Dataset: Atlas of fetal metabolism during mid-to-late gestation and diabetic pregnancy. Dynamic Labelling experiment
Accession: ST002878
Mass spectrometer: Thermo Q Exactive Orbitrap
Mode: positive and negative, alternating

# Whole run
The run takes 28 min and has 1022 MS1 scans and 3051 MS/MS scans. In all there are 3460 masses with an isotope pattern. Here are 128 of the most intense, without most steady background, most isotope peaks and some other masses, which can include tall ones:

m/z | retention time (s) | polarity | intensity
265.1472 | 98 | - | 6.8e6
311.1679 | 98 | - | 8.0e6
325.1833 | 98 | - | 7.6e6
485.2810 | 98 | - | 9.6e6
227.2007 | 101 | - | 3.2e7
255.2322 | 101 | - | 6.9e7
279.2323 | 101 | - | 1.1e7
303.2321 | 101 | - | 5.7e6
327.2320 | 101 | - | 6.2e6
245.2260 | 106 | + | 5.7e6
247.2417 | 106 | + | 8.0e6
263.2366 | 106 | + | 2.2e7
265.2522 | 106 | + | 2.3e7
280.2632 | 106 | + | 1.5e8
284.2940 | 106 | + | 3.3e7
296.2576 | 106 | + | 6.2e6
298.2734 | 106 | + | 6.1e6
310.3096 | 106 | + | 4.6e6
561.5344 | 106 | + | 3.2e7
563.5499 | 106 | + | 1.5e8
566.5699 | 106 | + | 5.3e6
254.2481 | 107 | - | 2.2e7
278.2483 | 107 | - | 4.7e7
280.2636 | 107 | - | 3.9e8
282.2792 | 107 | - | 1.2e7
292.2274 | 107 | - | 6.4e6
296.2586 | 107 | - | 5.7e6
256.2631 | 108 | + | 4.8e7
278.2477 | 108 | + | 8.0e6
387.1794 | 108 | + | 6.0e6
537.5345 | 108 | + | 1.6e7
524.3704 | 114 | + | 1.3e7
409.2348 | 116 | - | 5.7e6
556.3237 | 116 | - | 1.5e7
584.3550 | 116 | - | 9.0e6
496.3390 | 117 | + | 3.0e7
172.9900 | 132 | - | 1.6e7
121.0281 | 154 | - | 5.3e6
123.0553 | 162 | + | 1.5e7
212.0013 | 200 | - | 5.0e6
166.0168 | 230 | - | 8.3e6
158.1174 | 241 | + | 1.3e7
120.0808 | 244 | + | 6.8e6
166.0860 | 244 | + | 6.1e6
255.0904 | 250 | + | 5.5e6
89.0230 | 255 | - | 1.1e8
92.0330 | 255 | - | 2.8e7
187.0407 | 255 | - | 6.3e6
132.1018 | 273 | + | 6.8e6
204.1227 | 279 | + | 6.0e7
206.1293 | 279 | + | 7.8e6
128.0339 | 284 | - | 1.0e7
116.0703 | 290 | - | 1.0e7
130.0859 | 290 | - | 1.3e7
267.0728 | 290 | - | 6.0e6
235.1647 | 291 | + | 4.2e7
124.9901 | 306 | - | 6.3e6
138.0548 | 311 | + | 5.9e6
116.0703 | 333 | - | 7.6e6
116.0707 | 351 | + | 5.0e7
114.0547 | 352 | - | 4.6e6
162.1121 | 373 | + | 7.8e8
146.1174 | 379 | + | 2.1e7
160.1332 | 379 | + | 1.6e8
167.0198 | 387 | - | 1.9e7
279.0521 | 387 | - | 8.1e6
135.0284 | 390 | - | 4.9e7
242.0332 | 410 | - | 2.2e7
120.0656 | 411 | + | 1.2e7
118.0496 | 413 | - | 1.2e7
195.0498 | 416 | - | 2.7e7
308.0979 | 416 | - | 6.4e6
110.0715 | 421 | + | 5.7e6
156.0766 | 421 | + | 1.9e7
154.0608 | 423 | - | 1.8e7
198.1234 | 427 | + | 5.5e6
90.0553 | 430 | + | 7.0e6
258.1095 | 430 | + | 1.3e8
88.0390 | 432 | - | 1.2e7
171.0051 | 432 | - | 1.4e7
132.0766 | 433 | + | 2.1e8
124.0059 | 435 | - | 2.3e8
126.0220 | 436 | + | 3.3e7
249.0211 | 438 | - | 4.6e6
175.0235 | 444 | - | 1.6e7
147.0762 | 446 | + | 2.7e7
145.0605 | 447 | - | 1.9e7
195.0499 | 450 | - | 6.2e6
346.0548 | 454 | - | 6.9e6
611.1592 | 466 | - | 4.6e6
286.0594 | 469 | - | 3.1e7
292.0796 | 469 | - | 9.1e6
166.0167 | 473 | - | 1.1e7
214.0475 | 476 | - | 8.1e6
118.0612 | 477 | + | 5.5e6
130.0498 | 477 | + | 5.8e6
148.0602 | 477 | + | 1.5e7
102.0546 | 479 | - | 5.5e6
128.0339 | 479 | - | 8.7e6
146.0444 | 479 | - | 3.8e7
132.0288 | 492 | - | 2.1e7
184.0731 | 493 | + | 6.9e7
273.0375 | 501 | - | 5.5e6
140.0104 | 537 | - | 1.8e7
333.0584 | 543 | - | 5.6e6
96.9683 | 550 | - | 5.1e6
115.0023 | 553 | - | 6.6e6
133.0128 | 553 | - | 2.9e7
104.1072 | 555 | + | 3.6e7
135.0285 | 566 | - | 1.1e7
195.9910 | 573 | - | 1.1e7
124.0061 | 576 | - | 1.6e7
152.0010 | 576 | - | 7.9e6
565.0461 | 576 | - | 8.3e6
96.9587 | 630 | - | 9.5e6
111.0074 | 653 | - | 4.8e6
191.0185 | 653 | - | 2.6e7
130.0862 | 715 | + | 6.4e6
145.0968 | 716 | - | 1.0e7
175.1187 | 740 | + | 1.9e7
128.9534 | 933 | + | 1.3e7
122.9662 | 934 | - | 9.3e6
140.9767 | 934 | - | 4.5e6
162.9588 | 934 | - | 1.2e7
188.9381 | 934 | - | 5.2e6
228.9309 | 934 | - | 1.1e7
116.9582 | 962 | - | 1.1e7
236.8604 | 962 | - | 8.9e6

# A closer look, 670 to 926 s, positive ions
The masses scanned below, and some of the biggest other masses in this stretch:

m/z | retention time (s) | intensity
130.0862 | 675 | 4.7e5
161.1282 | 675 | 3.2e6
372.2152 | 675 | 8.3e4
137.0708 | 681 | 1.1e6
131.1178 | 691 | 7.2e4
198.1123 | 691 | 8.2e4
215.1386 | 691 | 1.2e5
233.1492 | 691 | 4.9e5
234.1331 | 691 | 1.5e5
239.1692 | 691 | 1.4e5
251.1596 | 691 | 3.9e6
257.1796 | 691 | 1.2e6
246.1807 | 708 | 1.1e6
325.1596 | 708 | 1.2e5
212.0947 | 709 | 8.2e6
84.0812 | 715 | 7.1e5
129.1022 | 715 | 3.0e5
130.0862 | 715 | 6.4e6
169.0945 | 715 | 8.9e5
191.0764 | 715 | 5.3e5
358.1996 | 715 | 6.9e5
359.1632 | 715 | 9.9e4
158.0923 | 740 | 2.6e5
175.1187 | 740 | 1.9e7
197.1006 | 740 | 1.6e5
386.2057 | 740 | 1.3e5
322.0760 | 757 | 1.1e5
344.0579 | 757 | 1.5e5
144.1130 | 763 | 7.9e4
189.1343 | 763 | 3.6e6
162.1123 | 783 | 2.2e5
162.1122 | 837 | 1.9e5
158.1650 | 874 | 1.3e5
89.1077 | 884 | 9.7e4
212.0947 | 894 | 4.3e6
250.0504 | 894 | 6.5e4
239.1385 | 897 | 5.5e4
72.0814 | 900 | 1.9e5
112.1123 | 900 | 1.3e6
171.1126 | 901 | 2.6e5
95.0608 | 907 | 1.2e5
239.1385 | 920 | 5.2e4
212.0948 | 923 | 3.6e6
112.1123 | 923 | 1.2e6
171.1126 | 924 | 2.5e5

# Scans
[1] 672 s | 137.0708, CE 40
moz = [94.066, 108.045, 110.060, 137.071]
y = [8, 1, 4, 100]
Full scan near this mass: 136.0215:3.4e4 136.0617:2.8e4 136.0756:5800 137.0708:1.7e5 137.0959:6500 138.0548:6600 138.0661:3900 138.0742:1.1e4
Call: Composition C7H9N2O+; not identified further.
Fragment ions: 94.066 C6H8N+ (loss of HNCO); 108.045 C6H6NO+ (loss of CH3N); 110.060 C6H8NO+ (loss of HCN); 137.071 precursor

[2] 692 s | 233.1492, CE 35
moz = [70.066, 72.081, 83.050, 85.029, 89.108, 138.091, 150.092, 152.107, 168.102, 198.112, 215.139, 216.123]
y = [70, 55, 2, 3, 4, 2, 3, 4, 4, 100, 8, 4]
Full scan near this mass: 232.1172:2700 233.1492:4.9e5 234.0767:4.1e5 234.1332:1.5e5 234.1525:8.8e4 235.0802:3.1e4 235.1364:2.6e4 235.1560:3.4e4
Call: Composition C10H21N2O4+; not identified further.
Possible structures for C10H22N2O5 [M+H-H2O]+ (probability): NCCCCNC1C(O)OC(CO)C(O)C1O (in silico), p=9%; NCCCCNCC(=O)C(O)C(O)C(O)CO (in silico), p=4%; other, p=87%
Fragment ions: 70.066 C4H8N+; 72.081 C4H10N+; 168.102 C9H14NO2+; 198.112 C10H16NO3+ (loss of H2O + NH3); 215.139 C10H19N2O3+ (loss of H2O); 216.123 C10H18NO4+ (loss of NH3)

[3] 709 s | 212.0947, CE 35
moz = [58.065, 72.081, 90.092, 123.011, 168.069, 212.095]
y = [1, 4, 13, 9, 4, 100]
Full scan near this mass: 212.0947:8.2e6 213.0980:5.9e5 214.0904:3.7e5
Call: Composition C7H18NO4S+; not identified further. Class: Organic sulfonic acids and derivatives.
Fragment ions: 58.065 C3H8N+; 72.081 C4H10N+; 90.092 C4H12NO+; 123.011 C3H7O3S+ (loss of C4H11NO); 168.069 C5H14NO3S+ (loss of C2H4O); 212.095 precursor

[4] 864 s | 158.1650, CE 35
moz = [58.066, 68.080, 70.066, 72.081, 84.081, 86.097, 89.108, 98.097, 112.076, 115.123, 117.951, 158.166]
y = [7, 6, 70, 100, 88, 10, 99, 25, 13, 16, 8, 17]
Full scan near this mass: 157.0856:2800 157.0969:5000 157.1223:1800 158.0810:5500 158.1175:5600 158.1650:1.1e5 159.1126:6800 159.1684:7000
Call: Likely formula C8H19N3 ([M+H]+, ion C8H20N3+). Class: Organonitrogen compounds.
Possible structures for C8H19N3 [M+H]+ (probability): NCC=CCNCCCCN (in silico), p=15%; CNCCCNCC=CCN (in silico), p=3%; other, p=82%
Fragment ions: 58.066 C3H8N+; 70.066 C4H8N+ (loss of C4H12N2); 72.081 C4H10N+ (loss of C4H10N2); 84.081 C5H10N+ (loss of C3H10N2); 86.097 C5H12N+ (loss of C3H8N2); 89.108 C4H13N2+ (loss of C4H7N); 98.097 C6H12N+ (loss of C2H8N2); 115.123 C6H15N2+ (loss of C2H5N); 158.166 precursor

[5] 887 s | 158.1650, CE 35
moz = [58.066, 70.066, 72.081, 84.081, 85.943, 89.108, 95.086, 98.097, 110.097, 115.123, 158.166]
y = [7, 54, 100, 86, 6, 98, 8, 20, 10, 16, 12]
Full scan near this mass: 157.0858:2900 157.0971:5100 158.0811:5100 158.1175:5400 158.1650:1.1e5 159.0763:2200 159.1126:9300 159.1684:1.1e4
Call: Likely formula C8H19N3 ([M+H]+, ion C8H20N3+). Class: Organonitrogen compounds.
Possible structures for C8H19N3 [M+H]+ (probability): NCC=CCNCCCCN (in silico), p=15%; CNCCCNCC=CCN (in silico), p=3%; other, p=82%
Fragment ions: 58.066 C3H8N+; 70.066 C4H8N+ (loss of C4H12N2); 72.081 C4H10N+ (loss of C4H10N2); 84.081 C5H10N+ (loss of C3H10N2); 89.108 C4H13N2+ (loss of C4H7N); 98.097 C6H12N+ (loss of C2H8N2); 115.123 C6H15N2+ (loss of C2H5N); 158.166 precursor

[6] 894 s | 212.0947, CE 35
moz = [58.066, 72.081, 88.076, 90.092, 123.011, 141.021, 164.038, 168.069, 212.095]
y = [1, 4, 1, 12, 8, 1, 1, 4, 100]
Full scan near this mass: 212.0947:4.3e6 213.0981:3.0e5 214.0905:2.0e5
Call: Composition C7H18NO4S+; not identified further. Class: Organic sulfonic acids and derivatives.
Fragment ions: 58.066 C3H8N+; 72.081 C4H10N+; 88.076 C4H10NO+; 90.092 C4H12NO+; 123.011 C3H7O3S+ (loss of C4H11NO); 141.021 C3H9O4S+ (loss of C4H9N); 164.038 C5H10NO3S+; 168.069 C5H14NO3S+ (loss of C2H4O); 212.095 precursor

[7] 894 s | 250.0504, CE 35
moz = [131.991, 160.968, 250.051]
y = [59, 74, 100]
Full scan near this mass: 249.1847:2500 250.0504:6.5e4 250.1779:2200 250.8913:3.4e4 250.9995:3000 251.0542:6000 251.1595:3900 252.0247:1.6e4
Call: Composition C7H17KNO4S+; not identified further. Another ion of the same compound would help confirm this.
Fragment ions: 160.968 C3H6KO3S+ (loss of C4H11NO); 250.051 precursor

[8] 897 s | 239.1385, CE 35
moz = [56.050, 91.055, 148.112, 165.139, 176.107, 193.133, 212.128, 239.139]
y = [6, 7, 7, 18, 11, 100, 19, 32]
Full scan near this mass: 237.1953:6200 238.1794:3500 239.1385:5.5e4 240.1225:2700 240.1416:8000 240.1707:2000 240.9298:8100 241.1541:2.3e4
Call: Composition C12H19N2O3+; not identified further. Class: Carboxylic acids and derivatives.
Possible structures for C12H18N2O3 [M+H]+ (probability): O=C(O)C1C2CNCC(C2)C2CCCC(=O)N21, p=4%; 2-amino-6-(2-formyl-5-methylpyrrol-1-yl)hexanoic acid, Cc1ccc(C=O)n1CCCCC(N)C(=O)O (in silico), p=4%; O=C(O)C1CC2(CN1)CC1(CCCC1)NC2=O, p=3%; other, p=89%
Fragment ions: 56.050 C3H6N+; 91.055 C7H7+; 148.112 C10H14N+ (loss of C2H5NO3); 165.139 C10H17N2+ (loss of C2H2O3); 176.107 C11H14NO+ (loss of CH5NO2); 193.133 C11H17N2O+ (loss of CH2O2); 212.128 C11H18NO3+ (loss of HCN); 239.139 precursor

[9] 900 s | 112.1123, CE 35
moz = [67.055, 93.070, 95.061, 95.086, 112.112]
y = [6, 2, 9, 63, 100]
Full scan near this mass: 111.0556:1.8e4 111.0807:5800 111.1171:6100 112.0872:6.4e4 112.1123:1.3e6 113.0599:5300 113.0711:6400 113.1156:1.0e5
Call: Composition C7H14N+; not identified further.
Fragment ions: 67.055 C5H7+ (loss of C2H7N); 95.086 C7H11+ (loss of NH3); 112.112 precursor

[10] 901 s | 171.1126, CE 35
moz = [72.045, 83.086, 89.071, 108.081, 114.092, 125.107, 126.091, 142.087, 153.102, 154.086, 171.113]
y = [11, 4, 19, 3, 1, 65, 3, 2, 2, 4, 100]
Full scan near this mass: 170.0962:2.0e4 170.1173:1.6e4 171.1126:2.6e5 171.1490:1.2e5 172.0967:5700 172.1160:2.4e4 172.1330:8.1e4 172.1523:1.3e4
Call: Composition C8H15N2O2+; not identified further.
Fragment ions: 72.045 C3H6NO+ (loss of C5H9NO); 83.086 C6H11+ (loss of C2H4N2O2); 89.071 C3H9N2O+ (loss of C5H6O); 108.081 C7H10N+ (loss of CH5NO2); 125.107 C7H13N2+ (loss of CH2O2); 154.086 C8H12NO2+ (loss of NH3); 171.113 precursor

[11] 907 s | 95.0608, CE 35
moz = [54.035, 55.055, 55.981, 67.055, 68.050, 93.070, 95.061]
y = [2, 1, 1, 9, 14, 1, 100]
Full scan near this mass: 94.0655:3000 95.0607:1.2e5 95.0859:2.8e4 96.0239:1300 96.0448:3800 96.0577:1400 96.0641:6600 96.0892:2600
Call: Likely formula C5H6N2 ([M+H]+, ion C5H7N2+).
Possible structures for C5H6N2 [M+H]+ (probability): 2-methylpyrazine, Cc1cnccn1, p=37%; other, p=63%
Fragment ions: 54.035 C3H4N+ (loss of C2H3N); 55.055 C4H7+ (loss of CN2); 68.050 C4H6N+ (loss of HCN); 95.061 precursor

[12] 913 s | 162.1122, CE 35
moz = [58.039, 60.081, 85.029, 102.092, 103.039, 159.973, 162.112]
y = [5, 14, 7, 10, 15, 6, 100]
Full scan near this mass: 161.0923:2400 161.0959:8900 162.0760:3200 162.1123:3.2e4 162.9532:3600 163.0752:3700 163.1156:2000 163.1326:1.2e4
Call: Composition C7H16NO3+; not identified further.
Fragment ions: 60.081 C3H10N+; 85.029 C4H5O2+; 102.092 C5H12NO+ (loss of C2H4O2); 103.039 C4H7O3+ (loss of C3H9N); 162.112 precursor

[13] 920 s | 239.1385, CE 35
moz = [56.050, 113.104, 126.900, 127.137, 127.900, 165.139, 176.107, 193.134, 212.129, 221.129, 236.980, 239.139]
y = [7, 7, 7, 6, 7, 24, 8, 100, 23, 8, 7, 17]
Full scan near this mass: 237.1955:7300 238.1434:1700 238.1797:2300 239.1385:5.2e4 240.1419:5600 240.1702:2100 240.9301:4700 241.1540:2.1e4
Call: Composition C12H19N2O3+; not identified further.
Possible structures for C12H18N2O3 [M+H]+ (probability): O=C(O)C1C2CNCC(C2)C2CCCC(=O)N21, p=4%; 2-amino-6-(2-formyl-5-methylpyrrol-1-yl)hexanoic acid, Cc1ccc(C=O)n1CCCCC(N)C(=O)O (in silico), p=4%; O=C(O)C1CC2(CN1)CC1(CCCC1)NC2=O, p=3%; other, p=89%
Fragment ions: 56.050 C3H6N+; 165.139 C10H17N2+ (loss of C2H2O3); 176.107 C11H14NO+ (loss of CH5NO2); 193.134 C11H17N2O+ (loss of CH2O2); 212.129 C11H18NO3+ (loss of HCN); 221.129 C12H17N2O2+ (loss of H2O); 239.139 precursor

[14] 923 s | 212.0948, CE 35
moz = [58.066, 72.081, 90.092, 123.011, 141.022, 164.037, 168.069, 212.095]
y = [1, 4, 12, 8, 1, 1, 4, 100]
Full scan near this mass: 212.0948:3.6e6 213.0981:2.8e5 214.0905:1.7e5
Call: Composition C7H18NO4S+; not identified further. Class: Organic sulfonic acids and derivatives.
Fragment ions: 58.066 C3H8N+; 72.081 C4H10N+; 90.092 C4H12NO+; 123.011 C3H7O3S+ (loss of C4H11NO); 141.022 C3H9O4S+ (loss of C4H9N); 164.037 C5H10NO3S+; 168.069 C5H14NO3S+ (loss of C2H4O); 212.095 precursor

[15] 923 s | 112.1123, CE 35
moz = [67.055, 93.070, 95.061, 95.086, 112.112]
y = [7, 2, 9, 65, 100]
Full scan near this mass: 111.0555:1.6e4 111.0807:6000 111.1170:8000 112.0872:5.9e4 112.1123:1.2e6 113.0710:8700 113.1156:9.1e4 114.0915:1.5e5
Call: Composition C7H14N+; not identified further.
Fragment ions: 67.055 C5H7+ (loss of C2H7N); 95.086 C7H11+ (loss of NH3); 112.112 precursor

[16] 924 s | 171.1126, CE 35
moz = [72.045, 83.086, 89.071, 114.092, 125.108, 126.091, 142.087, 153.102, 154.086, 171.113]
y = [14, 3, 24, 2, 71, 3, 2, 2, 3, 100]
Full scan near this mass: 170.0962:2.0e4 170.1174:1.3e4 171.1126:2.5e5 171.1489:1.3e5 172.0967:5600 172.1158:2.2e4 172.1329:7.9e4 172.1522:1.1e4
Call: Composition C8H15N2O2+; not identified further.
Fragment ions: 72.045 C3H6NO+ (loss of C5H9NO); 83.086 C6H11+ (loss of C2H4N2O2); 89.071 C3H9N2O+ (loss of C5H6O); 125.108 C7H13N2+ (loss of CH2O2); 171.113 precursor

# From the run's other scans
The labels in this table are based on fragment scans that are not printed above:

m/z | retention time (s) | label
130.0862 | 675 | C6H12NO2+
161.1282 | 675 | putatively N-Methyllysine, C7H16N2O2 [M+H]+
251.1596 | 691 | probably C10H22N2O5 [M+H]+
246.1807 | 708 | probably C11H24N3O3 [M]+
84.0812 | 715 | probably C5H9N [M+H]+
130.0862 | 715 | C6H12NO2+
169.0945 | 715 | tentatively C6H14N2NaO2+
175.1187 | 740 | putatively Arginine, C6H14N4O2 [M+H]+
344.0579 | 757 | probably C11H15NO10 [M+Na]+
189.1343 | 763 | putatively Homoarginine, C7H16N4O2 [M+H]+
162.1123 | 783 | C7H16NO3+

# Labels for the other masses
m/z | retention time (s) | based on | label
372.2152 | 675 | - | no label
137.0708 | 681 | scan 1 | C7H9N2O+
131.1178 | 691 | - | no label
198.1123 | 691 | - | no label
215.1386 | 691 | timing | probably [M+H-2H2O]+ of the molecule that gives 251.1596 (C10H22N2O5)
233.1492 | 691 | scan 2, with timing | probably [M+H-H2O]+ of the molecule that gives 251.1596 (C10H22N2O5)
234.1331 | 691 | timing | probably [M+H-NH3]+ of the molecule that gives 251.1596 (C10H22N2O5)
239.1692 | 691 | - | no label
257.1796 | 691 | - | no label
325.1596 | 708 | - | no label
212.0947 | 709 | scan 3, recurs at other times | C7H18NO4S+ (perhaps background, or a peak's tail)
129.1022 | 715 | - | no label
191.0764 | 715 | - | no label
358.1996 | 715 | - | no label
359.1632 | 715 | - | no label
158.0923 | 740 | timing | probably [M+H-NH3]+ of the molecule that gives 175.1187 (putatively Arginine)
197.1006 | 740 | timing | probably [M+Na]+ of the molecule that gives 175.1187 (putatively Arginine)
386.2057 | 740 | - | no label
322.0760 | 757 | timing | probably [M+H]+ of the molecule that gives 344.0579 (C11H15NO10)
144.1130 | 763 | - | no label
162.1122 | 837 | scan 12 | C7H16NO3+
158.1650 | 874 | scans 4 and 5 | probably C8H19N3 [M+H]+
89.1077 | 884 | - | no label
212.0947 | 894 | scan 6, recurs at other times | C7H18NO4S+ (perhaps background, or a peak's tail)
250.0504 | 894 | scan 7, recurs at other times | probably C7H17KNO4S+ (perhaps background, or a peak's tail)
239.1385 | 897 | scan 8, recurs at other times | C12H19N2O3+ (perhaps background, or a peak's tail)
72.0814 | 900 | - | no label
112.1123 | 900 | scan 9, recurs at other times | C7H14N+ (perhaps background, or a peak's tail)
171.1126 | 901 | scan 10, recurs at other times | C8H15N2O2+ (perhaps background, or a peak's tail)
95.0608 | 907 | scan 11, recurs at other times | probably C5H6N2 [M+H]+ (perhaps background, or a peak's tail)
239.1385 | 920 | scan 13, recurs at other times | C12H19N2O3+ (perhaps background, or a peak's tail)
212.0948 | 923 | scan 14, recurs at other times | C7H18NO4S+ (perhaps background, or a peak's tail)
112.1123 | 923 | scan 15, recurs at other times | C7H14N+ (perhaps background, or a peak's tail)
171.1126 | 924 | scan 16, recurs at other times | C8H15N2O2+ (perhaps background, or a peak's tail)

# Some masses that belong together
- At 691 s, 4 masses probably come from one molecule, C10H22N2O5: 251.1596 [M+H]+, 233.1492 [M+H-H2O]+, 215.1386 [M+H-2H2O]+ and 234.1331 [M+H-NH3]+.
- At 740 s, 3 masses probably come from one molecule, putatively Arginine (C6H14N4O2): 175.1187 [M+H]+, 197.1006 [M+Na]+ and 158.0923 [M+H-NH3]+.
- At 757 s, 2 masses probably come from one molecule, C11H15NO10: 344.0579 [M+Na]+ and 322.0760 [M+H]+.